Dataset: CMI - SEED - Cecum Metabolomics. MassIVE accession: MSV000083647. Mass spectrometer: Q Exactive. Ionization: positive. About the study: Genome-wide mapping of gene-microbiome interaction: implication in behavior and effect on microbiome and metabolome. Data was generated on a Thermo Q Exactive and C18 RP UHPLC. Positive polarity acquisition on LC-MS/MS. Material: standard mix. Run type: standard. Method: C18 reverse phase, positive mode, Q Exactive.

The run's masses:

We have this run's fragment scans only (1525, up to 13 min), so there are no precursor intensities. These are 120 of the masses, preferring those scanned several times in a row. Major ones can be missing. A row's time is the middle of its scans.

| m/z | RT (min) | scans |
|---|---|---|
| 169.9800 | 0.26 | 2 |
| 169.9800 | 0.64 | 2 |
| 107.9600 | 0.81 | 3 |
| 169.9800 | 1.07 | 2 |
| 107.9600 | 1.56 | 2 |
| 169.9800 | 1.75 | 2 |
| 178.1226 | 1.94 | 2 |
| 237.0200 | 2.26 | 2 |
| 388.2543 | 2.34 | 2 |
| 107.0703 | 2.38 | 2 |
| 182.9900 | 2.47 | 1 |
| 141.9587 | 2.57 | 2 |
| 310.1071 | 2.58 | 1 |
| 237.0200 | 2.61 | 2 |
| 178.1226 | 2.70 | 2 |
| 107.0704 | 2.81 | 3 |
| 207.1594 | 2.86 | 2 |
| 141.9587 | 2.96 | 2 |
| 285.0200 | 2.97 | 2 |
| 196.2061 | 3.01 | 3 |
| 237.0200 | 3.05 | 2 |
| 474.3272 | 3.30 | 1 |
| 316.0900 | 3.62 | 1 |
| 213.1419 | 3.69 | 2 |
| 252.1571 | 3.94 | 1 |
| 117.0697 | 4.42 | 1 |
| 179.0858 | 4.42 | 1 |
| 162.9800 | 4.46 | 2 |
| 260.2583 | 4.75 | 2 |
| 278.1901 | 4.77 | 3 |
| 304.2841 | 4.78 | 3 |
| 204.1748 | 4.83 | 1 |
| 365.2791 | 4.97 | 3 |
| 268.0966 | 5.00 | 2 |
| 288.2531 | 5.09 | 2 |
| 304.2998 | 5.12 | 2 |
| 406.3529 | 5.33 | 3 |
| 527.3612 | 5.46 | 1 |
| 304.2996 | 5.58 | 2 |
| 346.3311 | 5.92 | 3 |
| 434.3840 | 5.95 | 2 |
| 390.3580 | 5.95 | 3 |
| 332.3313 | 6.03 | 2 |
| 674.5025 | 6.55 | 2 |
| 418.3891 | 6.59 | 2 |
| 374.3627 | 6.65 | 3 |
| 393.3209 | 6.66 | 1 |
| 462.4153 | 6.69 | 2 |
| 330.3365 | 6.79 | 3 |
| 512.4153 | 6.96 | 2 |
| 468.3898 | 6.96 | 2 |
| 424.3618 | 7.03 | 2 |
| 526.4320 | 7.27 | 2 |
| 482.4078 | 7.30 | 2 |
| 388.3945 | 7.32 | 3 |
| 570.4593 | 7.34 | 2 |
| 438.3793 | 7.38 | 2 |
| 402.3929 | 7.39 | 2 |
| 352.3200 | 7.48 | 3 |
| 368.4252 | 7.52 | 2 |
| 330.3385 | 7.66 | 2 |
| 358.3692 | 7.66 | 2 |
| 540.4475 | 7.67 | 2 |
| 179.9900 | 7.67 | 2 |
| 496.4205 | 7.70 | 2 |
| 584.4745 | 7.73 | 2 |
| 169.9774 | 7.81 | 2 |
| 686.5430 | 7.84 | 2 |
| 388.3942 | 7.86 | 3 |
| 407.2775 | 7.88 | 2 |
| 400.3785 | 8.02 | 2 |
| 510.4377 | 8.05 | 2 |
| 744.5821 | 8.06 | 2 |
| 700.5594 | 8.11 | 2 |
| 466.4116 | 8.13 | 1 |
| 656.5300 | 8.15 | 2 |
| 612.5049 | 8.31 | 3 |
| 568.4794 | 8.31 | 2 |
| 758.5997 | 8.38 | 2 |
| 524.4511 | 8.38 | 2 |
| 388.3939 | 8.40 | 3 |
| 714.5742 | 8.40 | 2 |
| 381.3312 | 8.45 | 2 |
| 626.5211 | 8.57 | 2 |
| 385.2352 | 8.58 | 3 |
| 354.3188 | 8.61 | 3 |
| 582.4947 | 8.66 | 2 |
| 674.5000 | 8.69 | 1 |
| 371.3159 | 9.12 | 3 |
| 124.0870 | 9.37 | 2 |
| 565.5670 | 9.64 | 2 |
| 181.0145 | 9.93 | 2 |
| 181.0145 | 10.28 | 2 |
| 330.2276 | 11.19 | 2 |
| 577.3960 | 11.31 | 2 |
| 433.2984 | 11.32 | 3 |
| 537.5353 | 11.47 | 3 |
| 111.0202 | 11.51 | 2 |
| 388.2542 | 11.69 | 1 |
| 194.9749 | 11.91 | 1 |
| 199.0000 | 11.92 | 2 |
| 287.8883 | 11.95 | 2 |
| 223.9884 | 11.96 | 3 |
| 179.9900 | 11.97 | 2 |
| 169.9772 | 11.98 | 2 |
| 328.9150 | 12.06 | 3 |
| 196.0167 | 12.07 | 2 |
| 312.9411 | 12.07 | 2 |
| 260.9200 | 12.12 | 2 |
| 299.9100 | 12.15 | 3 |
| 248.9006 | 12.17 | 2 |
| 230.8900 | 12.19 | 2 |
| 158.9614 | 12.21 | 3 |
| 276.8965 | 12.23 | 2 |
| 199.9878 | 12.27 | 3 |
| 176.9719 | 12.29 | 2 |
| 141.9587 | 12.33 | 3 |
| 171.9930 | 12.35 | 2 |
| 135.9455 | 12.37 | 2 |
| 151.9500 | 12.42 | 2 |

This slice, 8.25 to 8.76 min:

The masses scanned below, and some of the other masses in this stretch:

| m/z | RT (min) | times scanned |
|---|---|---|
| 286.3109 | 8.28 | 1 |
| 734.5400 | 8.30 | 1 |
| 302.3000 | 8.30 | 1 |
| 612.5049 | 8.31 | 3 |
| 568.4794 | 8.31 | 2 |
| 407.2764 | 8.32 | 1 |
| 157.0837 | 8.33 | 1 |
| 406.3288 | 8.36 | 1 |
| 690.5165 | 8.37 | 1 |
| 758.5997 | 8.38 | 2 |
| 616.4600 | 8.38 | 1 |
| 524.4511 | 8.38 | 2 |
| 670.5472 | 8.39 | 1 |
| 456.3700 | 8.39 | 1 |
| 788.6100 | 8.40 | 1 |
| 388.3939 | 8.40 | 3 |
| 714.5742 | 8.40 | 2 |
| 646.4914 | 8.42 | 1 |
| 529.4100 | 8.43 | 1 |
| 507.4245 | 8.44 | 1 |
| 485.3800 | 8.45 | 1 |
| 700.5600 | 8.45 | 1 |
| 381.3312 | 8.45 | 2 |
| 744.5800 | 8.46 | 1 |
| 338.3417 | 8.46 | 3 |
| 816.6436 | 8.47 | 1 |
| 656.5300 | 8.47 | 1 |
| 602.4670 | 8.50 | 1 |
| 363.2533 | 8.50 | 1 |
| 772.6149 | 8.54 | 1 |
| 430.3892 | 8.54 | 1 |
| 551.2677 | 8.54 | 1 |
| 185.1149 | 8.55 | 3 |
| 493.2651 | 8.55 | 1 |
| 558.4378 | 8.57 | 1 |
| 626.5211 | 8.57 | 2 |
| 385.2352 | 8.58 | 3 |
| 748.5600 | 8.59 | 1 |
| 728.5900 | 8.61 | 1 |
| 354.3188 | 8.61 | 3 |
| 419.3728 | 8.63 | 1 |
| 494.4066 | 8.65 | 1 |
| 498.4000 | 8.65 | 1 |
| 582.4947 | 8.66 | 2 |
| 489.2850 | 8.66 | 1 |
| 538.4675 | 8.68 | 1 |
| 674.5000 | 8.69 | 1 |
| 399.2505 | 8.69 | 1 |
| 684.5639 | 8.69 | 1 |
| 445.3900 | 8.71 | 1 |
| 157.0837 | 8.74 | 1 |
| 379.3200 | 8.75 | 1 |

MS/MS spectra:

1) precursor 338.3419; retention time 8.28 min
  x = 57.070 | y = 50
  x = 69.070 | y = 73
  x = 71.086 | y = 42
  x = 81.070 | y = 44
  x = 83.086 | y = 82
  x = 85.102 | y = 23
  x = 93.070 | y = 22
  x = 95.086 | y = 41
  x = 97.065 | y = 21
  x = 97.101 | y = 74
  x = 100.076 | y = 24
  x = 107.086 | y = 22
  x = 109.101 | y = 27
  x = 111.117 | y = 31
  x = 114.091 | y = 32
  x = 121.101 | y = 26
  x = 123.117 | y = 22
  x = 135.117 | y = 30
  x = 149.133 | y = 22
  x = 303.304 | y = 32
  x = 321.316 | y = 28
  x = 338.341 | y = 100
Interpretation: Ion C22H44NO+, likely [M+H]+ of C22H43NO; structure open. (p = 0.94).
Peaks: 57.070 C4H9+; 69.070 C5H9+; 71.086 C5H11+; 81.070 C6H9+; 83.086 C6H11+; 85.102 C6H13+; 93.070 C7H9+; 95.086 C7H11+; 97.065 C6H9O+; 97.101 C7H13+; 100.076 C5H10NO+; 107.086 C8H11+; 109.101 C8H13+; 111.117 C8H15+; 114.091 C6H12NO+; 121.101 C9H13+; 123.117 C9H15+; 135.117 C10H15+; 149.133 C11H17+; 303.304 C22H39+ (H2O + NH3 lost); 321.316 C22H41O+ (NH3 lost); 338.341 C22H44NO+ (precursor)

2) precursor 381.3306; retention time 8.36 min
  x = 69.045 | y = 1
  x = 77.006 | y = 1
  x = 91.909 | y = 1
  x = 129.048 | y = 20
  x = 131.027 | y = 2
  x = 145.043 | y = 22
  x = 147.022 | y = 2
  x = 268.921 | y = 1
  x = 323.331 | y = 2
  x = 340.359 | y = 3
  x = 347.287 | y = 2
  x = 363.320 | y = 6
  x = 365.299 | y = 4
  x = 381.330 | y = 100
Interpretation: Neutral losses: H2O to 363.320. Low-mass fragments fit 69.045 C3H5N2+. No formula scored well. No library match.

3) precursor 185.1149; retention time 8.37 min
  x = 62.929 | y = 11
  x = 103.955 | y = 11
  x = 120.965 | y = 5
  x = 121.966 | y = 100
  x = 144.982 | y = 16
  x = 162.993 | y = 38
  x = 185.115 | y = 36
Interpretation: Likely inorganic or metal-containing ion. (p = 0.80)

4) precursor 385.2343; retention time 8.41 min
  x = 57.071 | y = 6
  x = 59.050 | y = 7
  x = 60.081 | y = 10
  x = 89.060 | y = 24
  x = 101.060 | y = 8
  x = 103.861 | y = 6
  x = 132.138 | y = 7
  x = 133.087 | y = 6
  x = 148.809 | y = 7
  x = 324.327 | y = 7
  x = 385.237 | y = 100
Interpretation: Best ion formula, uncertain: C22H34NaO4+. (p = 0.51).
Peaks: 57.071 C4H9+; 59.050 C3H7O+; 101.060 C5H9O2+; 385.237 C22H34NaO4+ (precursor)
Candidates for C22H34O4 [M+Na]+, with the chance of each: CCCCC=CCCCCCCCCCC1=C(O)C(=O)C=C(OC)C1=O (0.15); not listed (0.85)

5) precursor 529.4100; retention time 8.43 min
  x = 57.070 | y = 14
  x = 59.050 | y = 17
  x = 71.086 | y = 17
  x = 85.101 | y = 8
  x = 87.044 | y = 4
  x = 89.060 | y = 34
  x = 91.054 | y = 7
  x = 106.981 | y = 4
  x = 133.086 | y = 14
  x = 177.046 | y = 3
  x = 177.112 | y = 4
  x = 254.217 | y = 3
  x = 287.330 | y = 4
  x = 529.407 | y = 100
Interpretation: Ranked ion formulas (unconfirmed): C30H57O7+ 0.88. Top candidate: [M+H]+ of C30H56O7. Assuming C30H57O7+: fragment formulas: 91.054 C7H7+, 87.044 C4H7O2+, 85.101 C6H13+, 71.086 C5H11+, 59.050 C3H7O+, 57.070 C4H9+. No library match.

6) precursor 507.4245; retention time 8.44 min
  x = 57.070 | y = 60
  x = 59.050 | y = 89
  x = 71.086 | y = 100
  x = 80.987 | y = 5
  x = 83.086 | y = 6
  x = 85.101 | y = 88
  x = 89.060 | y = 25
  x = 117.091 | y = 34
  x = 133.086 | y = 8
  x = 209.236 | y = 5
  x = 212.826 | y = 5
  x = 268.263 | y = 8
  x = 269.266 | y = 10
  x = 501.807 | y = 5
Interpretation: Ion C28H59O7+, likely [M+H]+ of C28H58O7; structure open. (p = 0.96). Likely class: Organooxygen compounds.
Peaks: 57.070 C4H9+; 59.050 C3H7O+; 71.086 C5H11+; 83.086 C6H11+; 85.101 C6H13+; 117.091 C6H13O2+
Candidates for C28H58O7 [M+H]+, with the chance of each: CCCCCCCCCCCCOCC(C)OCC(C)OCC(C)OCC(C)OCCOCCO (0.16); CCCCCCCCCCOCC(C)OCC(C)OCC(C)OCC(C)OCC(C)OCC(C)O (in silico) (0.07); not listed (0.77)

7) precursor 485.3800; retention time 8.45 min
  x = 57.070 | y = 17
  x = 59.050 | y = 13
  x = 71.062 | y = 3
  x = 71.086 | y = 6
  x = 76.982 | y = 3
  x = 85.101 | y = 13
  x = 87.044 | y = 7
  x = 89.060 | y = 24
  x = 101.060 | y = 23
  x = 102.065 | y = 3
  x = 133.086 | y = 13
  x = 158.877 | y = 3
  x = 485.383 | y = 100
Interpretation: Low-mass fragments fit 133.086 C6H13O3+, 101.060 C5H9O2+, 89.060 C4H9O2+, 87.044 C4H7O2+, 85.101 C6H13+, 71.086 C5H11+, 59.050 C3H7O+, 57.070 C4H9+. Possible markers: 133.086 (polyethylene glycol unit), 89.060 (polyethylene glycol unit). No formula scored well. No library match.

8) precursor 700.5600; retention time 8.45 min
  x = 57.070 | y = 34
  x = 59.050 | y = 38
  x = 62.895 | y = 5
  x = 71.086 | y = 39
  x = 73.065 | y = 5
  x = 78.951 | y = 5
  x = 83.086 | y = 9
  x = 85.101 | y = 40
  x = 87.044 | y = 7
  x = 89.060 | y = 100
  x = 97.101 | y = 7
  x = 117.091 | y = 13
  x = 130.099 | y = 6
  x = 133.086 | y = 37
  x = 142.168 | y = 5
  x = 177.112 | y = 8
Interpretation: Tentatively CCCCCCCCCCCCCCCCOCCOCCOCCOCCOCCOCCOCCOCCOCCOCCO or a related isomer (C36H74O11, [M+NH4]+). (p = 0.52). Likely class: Organooxygen compounds.
Peaks: 57.070 C4H9+; 59.050 C3H7O+; 71.086 C5H11+; 73.065 C4H9O+; 83.086 C6H11+; 85.101 C6H13+; 87.044 C4H7O2+; 89.060 C4H9O2+; 97.101 C7H13+; 117.091 C6H13O2+; 133.086 C6H13O3+; 177.112 C8H17O4+
Candidates for C36H74O11 [M+NH4]+, with the chance of each: CCCCCCCCCCCCCCCCOCCOCCOCCOCCOCCOCCOCCOCCOCCOCCO (0.40); not listed (0.60)

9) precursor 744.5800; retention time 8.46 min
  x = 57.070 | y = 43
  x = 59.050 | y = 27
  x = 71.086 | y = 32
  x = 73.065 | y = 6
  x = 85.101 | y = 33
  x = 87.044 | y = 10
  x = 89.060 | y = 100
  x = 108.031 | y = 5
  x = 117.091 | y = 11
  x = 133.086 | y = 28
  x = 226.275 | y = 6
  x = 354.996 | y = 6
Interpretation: Ion C38H82NO12+, likely [M+NH4]+ of C38H78O12; structure open. (p = 0.94).
Peaks: 57.070 C4H9+; 59.050 C3H7O+; 71.086 C5H11+; 73.065 C4H9O+; 85.101 C6H13+; 87.044 C4H7O2+; 89.060 C4H9O2+; 117.091 C6H13O2+; 133.086 C6H13O3+
Candidates for C38H78O12 [M+NH4]+, with the chance of each: CCCCCCCCCCCCCCCCOCCOCCOCCOCCOCCOCCOCCOCCOCCOCCOCCO (0.44); not listed (0.56)

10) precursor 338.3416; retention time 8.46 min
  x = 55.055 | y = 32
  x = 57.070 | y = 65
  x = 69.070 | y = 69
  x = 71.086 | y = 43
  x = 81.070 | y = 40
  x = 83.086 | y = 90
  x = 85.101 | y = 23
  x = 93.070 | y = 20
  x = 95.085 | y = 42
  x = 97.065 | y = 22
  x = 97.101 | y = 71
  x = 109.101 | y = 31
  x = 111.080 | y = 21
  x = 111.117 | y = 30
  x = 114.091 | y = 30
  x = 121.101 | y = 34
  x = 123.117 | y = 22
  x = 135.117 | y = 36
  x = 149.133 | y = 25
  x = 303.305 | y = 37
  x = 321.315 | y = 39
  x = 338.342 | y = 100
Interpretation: Ion C22H44NO+, likely [M+H]+ of C22H43NO; structure open. (p = 0.95).
Peaks: 55.055 C4H7+; 57.070 C4H9+; 69.070 C5H9+; 71.086 C5H11+; 81.070 C6H9+; 83.086 C6H11+; 85.101 C6H13+; 93.070 C7H9+; 95.085 C7H11+; 97.065 C6H9O+; 97.101 C7H13+; 109.101 C8H13+; 111.080 C7H11O+; 111.117 C8H15+; 114.091 C6H12NO+; 121.101 C9H13+; 123.117 C9H15+; 135.117 C10H15+; 149.133 C11H17+; 303.305 C22H39+ (H2O + NH3 lost); 321.315 C22H41O+ (NH3 lost); 338.342 C22H44NO+ (precursor)

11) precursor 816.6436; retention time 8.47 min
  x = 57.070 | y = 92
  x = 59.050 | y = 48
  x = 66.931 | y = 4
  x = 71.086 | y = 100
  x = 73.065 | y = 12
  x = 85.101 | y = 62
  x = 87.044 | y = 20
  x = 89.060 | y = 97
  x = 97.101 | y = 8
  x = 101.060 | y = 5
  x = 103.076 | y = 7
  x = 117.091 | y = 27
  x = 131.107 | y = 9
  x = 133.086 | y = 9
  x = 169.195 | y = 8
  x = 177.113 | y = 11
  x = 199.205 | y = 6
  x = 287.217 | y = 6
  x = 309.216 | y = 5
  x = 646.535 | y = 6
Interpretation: Ion C42H90NO13+, likely [M+NH4]+ of C42H86O13; structure open. (p = 0.94).
Peaks: 57.070 C4H9+; 59.050 C3H7O+; 71.086 C5H11+; 73.065 C4H9O+; 85.101 C6H13+; 87.044 C4H7O2+; 89.060 C4H9O2+; 97.101 C7H13+; 101.060 C5H9O2+; 103.076 C5H11O2+; 117.091 C6H13O2+; 131.107 C7H15O2+; 133.086 C6H13O3+; 169.195 C12H25+; 177.113 C8H17O4+; 199.205 C13H27O+

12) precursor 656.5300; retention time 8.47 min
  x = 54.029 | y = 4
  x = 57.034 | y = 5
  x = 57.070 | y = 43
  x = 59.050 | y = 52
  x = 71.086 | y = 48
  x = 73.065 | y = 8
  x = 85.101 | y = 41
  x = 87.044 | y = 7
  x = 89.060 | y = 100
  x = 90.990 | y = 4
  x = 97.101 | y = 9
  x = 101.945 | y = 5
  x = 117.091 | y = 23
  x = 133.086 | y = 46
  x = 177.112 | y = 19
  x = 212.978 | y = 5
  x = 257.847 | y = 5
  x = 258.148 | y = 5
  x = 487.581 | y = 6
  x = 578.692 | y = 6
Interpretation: Ion C34H74NO10+, likely [M+NH4]+ of C34H70O10; structure open. (p = 0.97). Likely class: Organooxygen compounds.
Peaks: 57.034 C3H5O+; 57.070 C4H9+; 59.050 C3H7O+; 71.086 C5H11+; 73.065 C4H9O+; 85.101 C6H13+; 87.044 C4H7O2+; 97.101 C7H13+; 117.091 C6H13O2+; 258.148 C16H20NO2+
Candidates for C34H70O10 [M+NH4]+, with the chance of each: CCCCCCCCCCCCCOCC(C)OCC(C)OCC(C)OCCOCCOCCOCCOCCOCCO (0.24); CCCCCCCCCCCCCCCCOCCOCCOCCOCCOCCOCCOCCOCCOCCO (0.06); CCCCCCCCCCCCCCOCC(C)OCC(C)OCCOCCOCCOCCOCCOCCOCCO (0.05); CCCCCCCCCCCOCC(C)OCC(C)OCC(C)OCC(C)OCC(C)OCCOCCOCCOCCO (in silico) (0.03); not listed (0.62)

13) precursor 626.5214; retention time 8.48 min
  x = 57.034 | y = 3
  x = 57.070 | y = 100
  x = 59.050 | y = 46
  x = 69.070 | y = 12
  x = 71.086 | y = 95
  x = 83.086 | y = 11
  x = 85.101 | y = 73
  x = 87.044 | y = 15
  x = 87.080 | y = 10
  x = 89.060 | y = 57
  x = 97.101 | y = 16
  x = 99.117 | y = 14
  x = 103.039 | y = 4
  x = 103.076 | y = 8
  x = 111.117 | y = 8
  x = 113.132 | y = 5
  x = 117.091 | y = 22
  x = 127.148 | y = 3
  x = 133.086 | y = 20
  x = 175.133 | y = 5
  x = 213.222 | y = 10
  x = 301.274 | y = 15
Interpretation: Tentatively CCCCCCCCCCCCCCOCC(C)OCC(C)OCC(C)OCCOCCOCCOCCOCCO or a related isomer (C33H68O9, [M+NH4]+). (p = 0.51).
Peaks: 57.070 C4H9+; 59.050 C3H7O+; 69.070 C5H9+; 71.086 C5H11+; 83.086 C6H11+; 85.101 C6H13+; 87.044 C4H7O2+; 87.080 C5H11O+; 97.101 C7H13+; 99.117 C7H15+; 103.076 C5H11O2+; 111.117 C8H15+; 113.132 C8H17+; 117.091 C6H13O2+; 175.133 C9H19O3+; 213.222 C14H29O+; 301.274 C18H37O3+

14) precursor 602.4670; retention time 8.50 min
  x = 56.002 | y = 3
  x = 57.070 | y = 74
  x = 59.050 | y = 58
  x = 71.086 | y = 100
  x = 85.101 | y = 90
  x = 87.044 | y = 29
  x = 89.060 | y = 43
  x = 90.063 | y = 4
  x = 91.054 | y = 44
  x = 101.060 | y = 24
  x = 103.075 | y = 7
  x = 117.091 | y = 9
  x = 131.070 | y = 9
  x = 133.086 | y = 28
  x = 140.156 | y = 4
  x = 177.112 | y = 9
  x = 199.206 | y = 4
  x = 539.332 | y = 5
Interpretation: Low-mass fragments fit 133.086 C6H13O3+, 131.070 C6H11O3+, 117.091 C6H13O2+, 103.075 C5H11O2+, 101.060 C5H9O2+, 91.054 C7H7+, 89.060 C4H9O2+, 87.044 C4H7O2+, 85.101 C6H13+, 71.086 C5H11+, 59.050 C3H7O+, 57.070 C4H9+. Possible markers: 133.086 (polyethylene glycol unit), 91.054 (benzyl or tropylium), 89.060 (polyethylene glycol unit). No formula scored well. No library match.

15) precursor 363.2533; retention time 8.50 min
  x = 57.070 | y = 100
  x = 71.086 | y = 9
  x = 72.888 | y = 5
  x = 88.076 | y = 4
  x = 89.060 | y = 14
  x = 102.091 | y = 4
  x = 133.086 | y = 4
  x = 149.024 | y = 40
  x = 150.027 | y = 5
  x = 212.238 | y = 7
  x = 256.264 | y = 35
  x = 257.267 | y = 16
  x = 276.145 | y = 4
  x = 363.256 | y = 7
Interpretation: Tentatively Diheptyl phthalate, CCCCCCCOC(=O)c1ccccc1C(=O)OCCCCCCC or a related isomer (C22H34O4, [M+H]+). (p = 0.60).
Peaks: 57.070 C4H9+; 71.086 C5H11+; 149.024 C8H5O3+; 363.256 C22H35O4+ (precursor)

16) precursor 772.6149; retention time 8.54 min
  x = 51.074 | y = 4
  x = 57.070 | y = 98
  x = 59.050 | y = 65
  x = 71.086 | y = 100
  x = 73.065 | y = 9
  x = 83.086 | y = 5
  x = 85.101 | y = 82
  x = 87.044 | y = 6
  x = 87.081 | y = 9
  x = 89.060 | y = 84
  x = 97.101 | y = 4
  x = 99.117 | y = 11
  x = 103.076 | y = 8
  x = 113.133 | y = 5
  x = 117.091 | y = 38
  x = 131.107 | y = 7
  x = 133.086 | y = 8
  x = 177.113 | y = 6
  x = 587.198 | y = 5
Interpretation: Tentatively CCCCCCCCCCCCCCCCCCOCCOCCOCCOCCOCCOCCOCCOCCOCCOCCOCCO or a related isomer (C40H82O12, [M+NH4]+). (p = 0.52).
Peaks: 57.070 C4H9+; 59.050 C3H7O+; 71.086 C5H11+; 73.065 C4H9O+; 83.086 C6H11+; 85.101 C6H13+; 87.044 C4H7O2+; 87.081 C5H11O+; 89.060 C4H9O2+; 97.101 C7H13+; 99.117 C7H15+; 103.076 C5H11O2+; 113.133 C8H17+; 117.091 C6H13O2+; 131.107 C7H15O2+; 133.086 C6H13O3+; 177.113 C8H17O4+
Candidates for C40H82O12 [M+NH4]+, with the chance of each: CCCCCCCCCCCCCCCCCCOCCOCCOCCOCCOCCOCCOCCOCCOCCOCCOCCO (0.34); not listed (0.66)

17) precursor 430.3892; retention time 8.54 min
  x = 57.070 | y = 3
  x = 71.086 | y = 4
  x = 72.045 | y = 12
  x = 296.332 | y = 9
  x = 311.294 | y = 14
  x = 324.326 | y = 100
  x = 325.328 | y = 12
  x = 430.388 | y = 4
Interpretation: The ion is C25H52NO4+. (p = 0.98).
Peaks: 72.045 C3H6NO+; 296.332 C20H42N+; 311.294 C20H39O2+; 324.326 C21H42NO+; 430.388 C25H52NO4+ (precursor)

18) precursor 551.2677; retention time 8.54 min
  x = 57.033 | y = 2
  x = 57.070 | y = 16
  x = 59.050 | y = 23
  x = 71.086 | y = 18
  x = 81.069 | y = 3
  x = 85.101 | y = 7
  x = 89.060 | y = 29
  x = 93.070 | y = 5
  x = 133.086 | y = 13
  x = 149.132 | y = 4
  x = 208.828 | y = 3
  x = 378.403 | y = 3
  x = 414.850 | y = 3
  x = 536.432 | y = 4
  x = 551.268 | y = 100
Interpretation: Low-mass fragments fit 149.132 C11H17+, 133.086 C6H13O3+, 93.070 C7H9+, 89.060 C4H9O2+, 85.101 C6H13+, 81.069 C6H9+, 71.086 C5H11+, 59.050 C3H7O+, 57.070 C4H9+, 57.033 C3H5O+. Possible markers: 133.086 (polyethylene glycol unit), 89.060 (polyethylene glycol unit). Ranked ion formulas (unconfirmed): C25H43O13+ 0.32. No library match.

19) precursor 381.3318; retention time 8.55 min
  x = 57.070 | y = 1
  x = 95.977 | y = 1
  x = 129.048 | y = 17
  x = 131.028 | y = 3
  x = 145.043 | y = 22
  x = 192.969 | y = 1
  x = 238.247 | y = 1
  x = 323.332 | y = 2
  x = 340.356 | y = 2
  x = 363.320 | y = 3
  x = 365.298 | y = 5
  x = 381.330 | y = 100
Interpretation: Neutral losses: H2O to 363.320. Low-mass fragments fit 57.070 C4H9+. No formula scored well. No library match.

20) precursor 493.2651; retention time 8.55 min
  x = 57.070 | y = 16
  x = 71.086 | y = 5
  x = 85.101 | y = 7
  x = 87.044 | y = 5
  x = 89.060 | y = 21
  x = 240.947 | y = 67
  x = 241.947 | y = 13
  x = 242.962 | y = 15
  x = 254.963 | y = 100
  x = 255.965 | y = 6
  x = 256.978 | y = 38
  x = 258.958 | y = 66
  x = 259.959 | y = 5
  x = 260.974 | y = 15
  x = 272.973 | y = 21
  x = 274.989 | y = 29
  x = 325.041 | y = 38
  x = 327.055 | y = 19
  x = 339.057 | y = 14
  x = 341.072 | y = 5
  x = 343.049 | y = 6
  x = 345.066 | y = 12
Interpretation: Best ion formula, uncertain: C23H41O11+. This spectrum alone may not be enough to confirm it. Much of the strong signal is not assigned to this ion.

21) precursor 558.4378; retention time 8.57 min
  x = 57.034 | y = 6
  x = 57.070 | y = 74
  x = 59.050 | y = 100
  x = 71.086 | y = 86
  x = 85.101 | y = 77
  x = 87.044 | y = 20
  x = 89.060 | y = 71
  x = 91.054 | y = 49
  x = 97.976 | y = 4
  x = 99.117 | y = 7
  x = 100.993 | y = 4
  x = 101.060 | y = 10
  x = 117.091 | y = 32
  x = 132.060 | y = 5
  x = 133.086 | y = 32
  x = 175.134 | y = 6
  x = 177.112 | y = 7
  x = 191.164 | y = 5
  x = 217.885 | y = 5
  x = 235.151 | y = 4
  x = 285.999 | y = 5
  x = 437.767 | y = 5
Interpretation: Low-mass fragments fit 133.086 C6H13O3+, 117.091 C6H13O2+, 101.060 C5H9O2+, 99.117 C7H15+, 91.054 C7H7+, 89.060 C4H9O2+, 87.044 C4H7O2+, 85.101 C6H13+, 71.086 C5H11+, 59.050 C3H7O+, 57.070 C4H9+, 57.034 C3H5O+. Possible markers: 133.086 (polyethylene glycol unit), 91.054 (benzyl or tropylium), 89.060 (polyethylene glycol unit). Ranked ion formulas (unconfirmed): C31H60NO7+ 0.37. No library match.

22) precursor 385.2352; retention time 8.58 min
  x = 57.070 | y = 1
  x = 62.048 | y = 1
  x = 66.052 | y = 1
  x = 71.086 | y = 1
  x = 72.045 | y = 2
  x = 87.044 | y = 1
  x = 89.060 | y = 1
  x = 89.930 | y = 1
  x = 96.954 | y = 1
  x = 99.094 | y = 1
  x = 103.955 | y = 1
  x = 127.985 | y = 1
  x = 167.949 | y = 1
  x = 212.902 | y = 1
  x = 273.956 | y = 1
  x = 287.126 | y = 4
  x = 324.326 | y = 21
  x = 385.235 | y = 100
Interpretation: Elutes with scan 15, and the two masses fit one molecule, C22H34O4, as [M+H]+ there and [M+Na]+ here. That would make the ion C22H34NaO4+.

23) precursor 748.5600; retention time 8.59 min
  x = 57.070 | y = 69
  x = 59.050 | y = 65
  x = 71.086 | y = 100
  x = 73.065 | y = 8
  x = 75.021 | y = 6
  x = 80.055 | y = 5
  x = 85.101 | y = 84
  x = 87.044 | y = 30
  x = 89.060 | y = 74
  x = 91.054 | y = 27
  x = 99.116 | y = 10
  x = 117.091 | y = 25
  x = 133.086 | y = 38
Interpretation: Low-mass fragments fit 133.086 C6H13O3+, 117.091 C6H13O2+, 99.116 C7H15+, 91.054 C7H7+, 89.060 C4H9O2+, 87.044 C4H7O2+, 85.101 C6H13+, 73.065 C4H9O+, 71.086 C5H11+, 59.050 C3H7O+, 57.070 C4H9+. Possible markers: 133.086 (polyethylene glycol unit), 91.054 (benzyl or tropylium), 89.060 (polyethylene glycol unit). No formula scored well. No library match.

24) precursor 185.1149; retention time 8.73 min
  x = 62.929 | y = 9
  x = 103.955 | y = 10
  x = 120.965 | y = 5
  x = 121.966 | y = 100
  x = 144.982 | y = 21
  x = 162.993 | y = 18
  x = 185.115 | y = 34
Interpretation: Likely inorganic or metal-containing ion. (p = 0.80)

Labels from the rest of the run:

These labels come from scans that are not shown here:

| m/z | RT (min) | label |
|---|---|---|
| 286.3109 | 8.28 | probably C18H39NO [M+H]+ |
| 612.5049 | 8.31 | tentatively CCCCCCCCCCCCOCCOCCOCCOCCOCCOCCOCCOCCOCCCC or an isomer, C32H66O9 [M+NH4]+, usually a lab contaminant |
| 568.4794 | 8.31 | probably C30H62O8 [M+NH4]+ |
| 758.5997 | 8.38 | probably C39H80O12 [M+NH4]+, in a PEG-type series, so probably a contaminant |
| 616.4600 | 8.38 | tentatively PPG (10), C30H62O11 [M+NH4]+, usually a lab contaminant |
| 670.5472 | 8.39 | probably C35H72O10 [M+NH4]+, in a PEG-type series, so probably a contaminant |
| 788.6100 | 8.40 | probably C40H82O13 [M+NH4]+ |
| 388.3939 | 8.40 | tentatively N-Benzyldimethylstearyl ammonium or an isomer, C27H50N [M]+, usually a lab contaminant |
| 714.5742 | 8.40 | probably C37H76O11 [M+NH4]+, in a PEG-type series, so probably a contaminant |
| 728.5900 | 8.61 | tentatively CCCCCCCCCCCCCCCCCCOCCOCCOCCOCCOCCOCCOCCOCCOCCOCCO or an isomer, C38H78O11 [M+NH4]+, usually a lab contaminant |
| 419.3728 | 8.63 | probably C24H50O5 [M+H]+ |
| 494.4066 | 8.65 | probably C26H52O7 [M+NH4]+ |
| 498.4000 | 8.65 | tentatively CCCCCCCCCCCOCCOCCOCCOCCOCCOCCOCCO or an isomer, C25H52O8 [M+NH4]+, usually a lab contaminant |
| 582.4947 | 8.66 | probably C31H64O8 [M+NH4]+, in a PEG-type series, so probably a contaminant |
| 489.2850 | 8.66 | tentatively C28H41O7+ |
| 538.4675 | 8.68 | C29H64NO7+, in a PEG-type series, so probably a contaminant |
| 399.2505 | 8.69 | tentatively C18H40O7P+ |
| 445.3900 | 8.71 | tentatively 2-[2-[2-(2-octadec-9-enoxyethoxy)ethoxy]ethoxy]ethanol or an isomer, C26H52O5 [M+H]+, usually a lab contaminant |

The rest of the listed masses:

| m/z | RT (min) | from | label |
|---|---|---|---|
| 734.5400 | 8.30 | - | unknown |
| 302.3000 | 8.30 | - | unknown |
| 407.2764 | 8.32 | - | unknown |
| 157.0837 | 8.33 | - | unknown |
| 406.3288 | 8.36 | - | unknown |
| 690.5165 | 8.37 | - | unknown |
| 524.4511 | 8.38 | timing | probably [M+NH4]+ of the molecule that gives 507.4245 (C28H58O7) |
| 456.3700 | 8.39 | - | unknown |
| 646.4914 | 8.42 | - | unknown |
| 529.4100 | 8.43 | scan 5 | unknown |
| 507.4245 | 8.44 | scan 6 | probably C28H58O7 [M+H]+ |
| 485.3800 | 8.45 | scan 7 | unknown |
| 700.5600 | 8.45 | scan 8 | tentatively CCCCCCCCCCCCCCCCOCCOCCOCCOCCOCCOCCOCCOCCOCCOCCO or an isomer, C36H74O11 [M+NH4]+, usually a lab contaminant |
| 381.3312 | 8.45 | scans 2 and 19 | unknown |
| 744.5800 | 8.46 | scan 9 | probably C38H78O12 [M+NH4]+ |
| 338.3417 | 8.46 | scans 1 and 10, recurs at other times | probably C22H43NO [M+H]+ (perhaps background, or a peak's tail) |
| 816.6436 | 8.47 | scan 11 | probably C42H86O13 [M+NH4]+ |
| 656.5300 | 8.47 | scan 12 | probably C34H70O10 [M+NH4]+ |
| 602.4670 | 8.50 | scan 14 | unknown |
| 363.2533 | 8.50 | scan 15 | tentatively Diheptyl phthalate or an isomer, C22H34O4 [M+H]+, usually a lab contaminant |
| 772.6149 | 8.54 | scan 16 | tentatively CCCCCCCCCCCCCCCCCCOCCOCCOCCOCCOCCOCCOCCOCCOCCOCCOCCO or an isomer, C40H82O12 [M+NH4]+, usually a lab contaminant |
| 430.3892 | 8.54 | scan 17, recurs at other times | C25H52NO4+ (perhaps background, or a peak's tail) |
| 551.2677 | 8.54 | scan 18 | unknown |
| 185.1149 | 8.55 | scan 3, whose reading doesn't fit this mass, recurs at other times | unknown (perhaps background, or a peak's tail) |
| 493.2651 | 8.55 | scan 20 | tentatively C23H41O11+ (the spectrum may be mixed) |
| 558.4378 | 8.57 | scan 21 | unknown |
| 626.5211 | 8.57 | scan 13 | tentatively CCCCCCCCCCCCCCOCC(C)OCC(C)OCC(C)OCCOCCOCCOCCOCCO or an isomer, C33H68O9 [M+NH4]+, usually a lab contaminant |
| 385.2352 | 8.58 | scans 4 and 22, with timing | probably [M+Na]+ of the molecule that gives 363.2533 (tentatively Diheptyl phthalate or an isomer), usually a lab contaminant |
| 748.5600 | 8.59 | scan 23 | unknown |
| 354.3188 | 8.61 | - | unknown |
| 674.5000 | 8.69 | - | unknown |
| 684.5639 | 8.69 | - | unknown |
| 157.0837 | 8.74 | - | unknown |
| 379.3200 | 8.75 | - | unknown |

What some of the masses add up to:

- At 8.44 min, 2 masses probably come from one molecule, C28H58O7: 507.4245 [M+H]+ and 524.4511 [M+NH4]+.
- At 8.50 min, 2 masses probably come from one molecule, tentatively Diheptyl phthalate or an isomer (C22H34O4), usually a lab contaminant: 363.2533 [M+H]+ and 385.2352 [M+Na]+.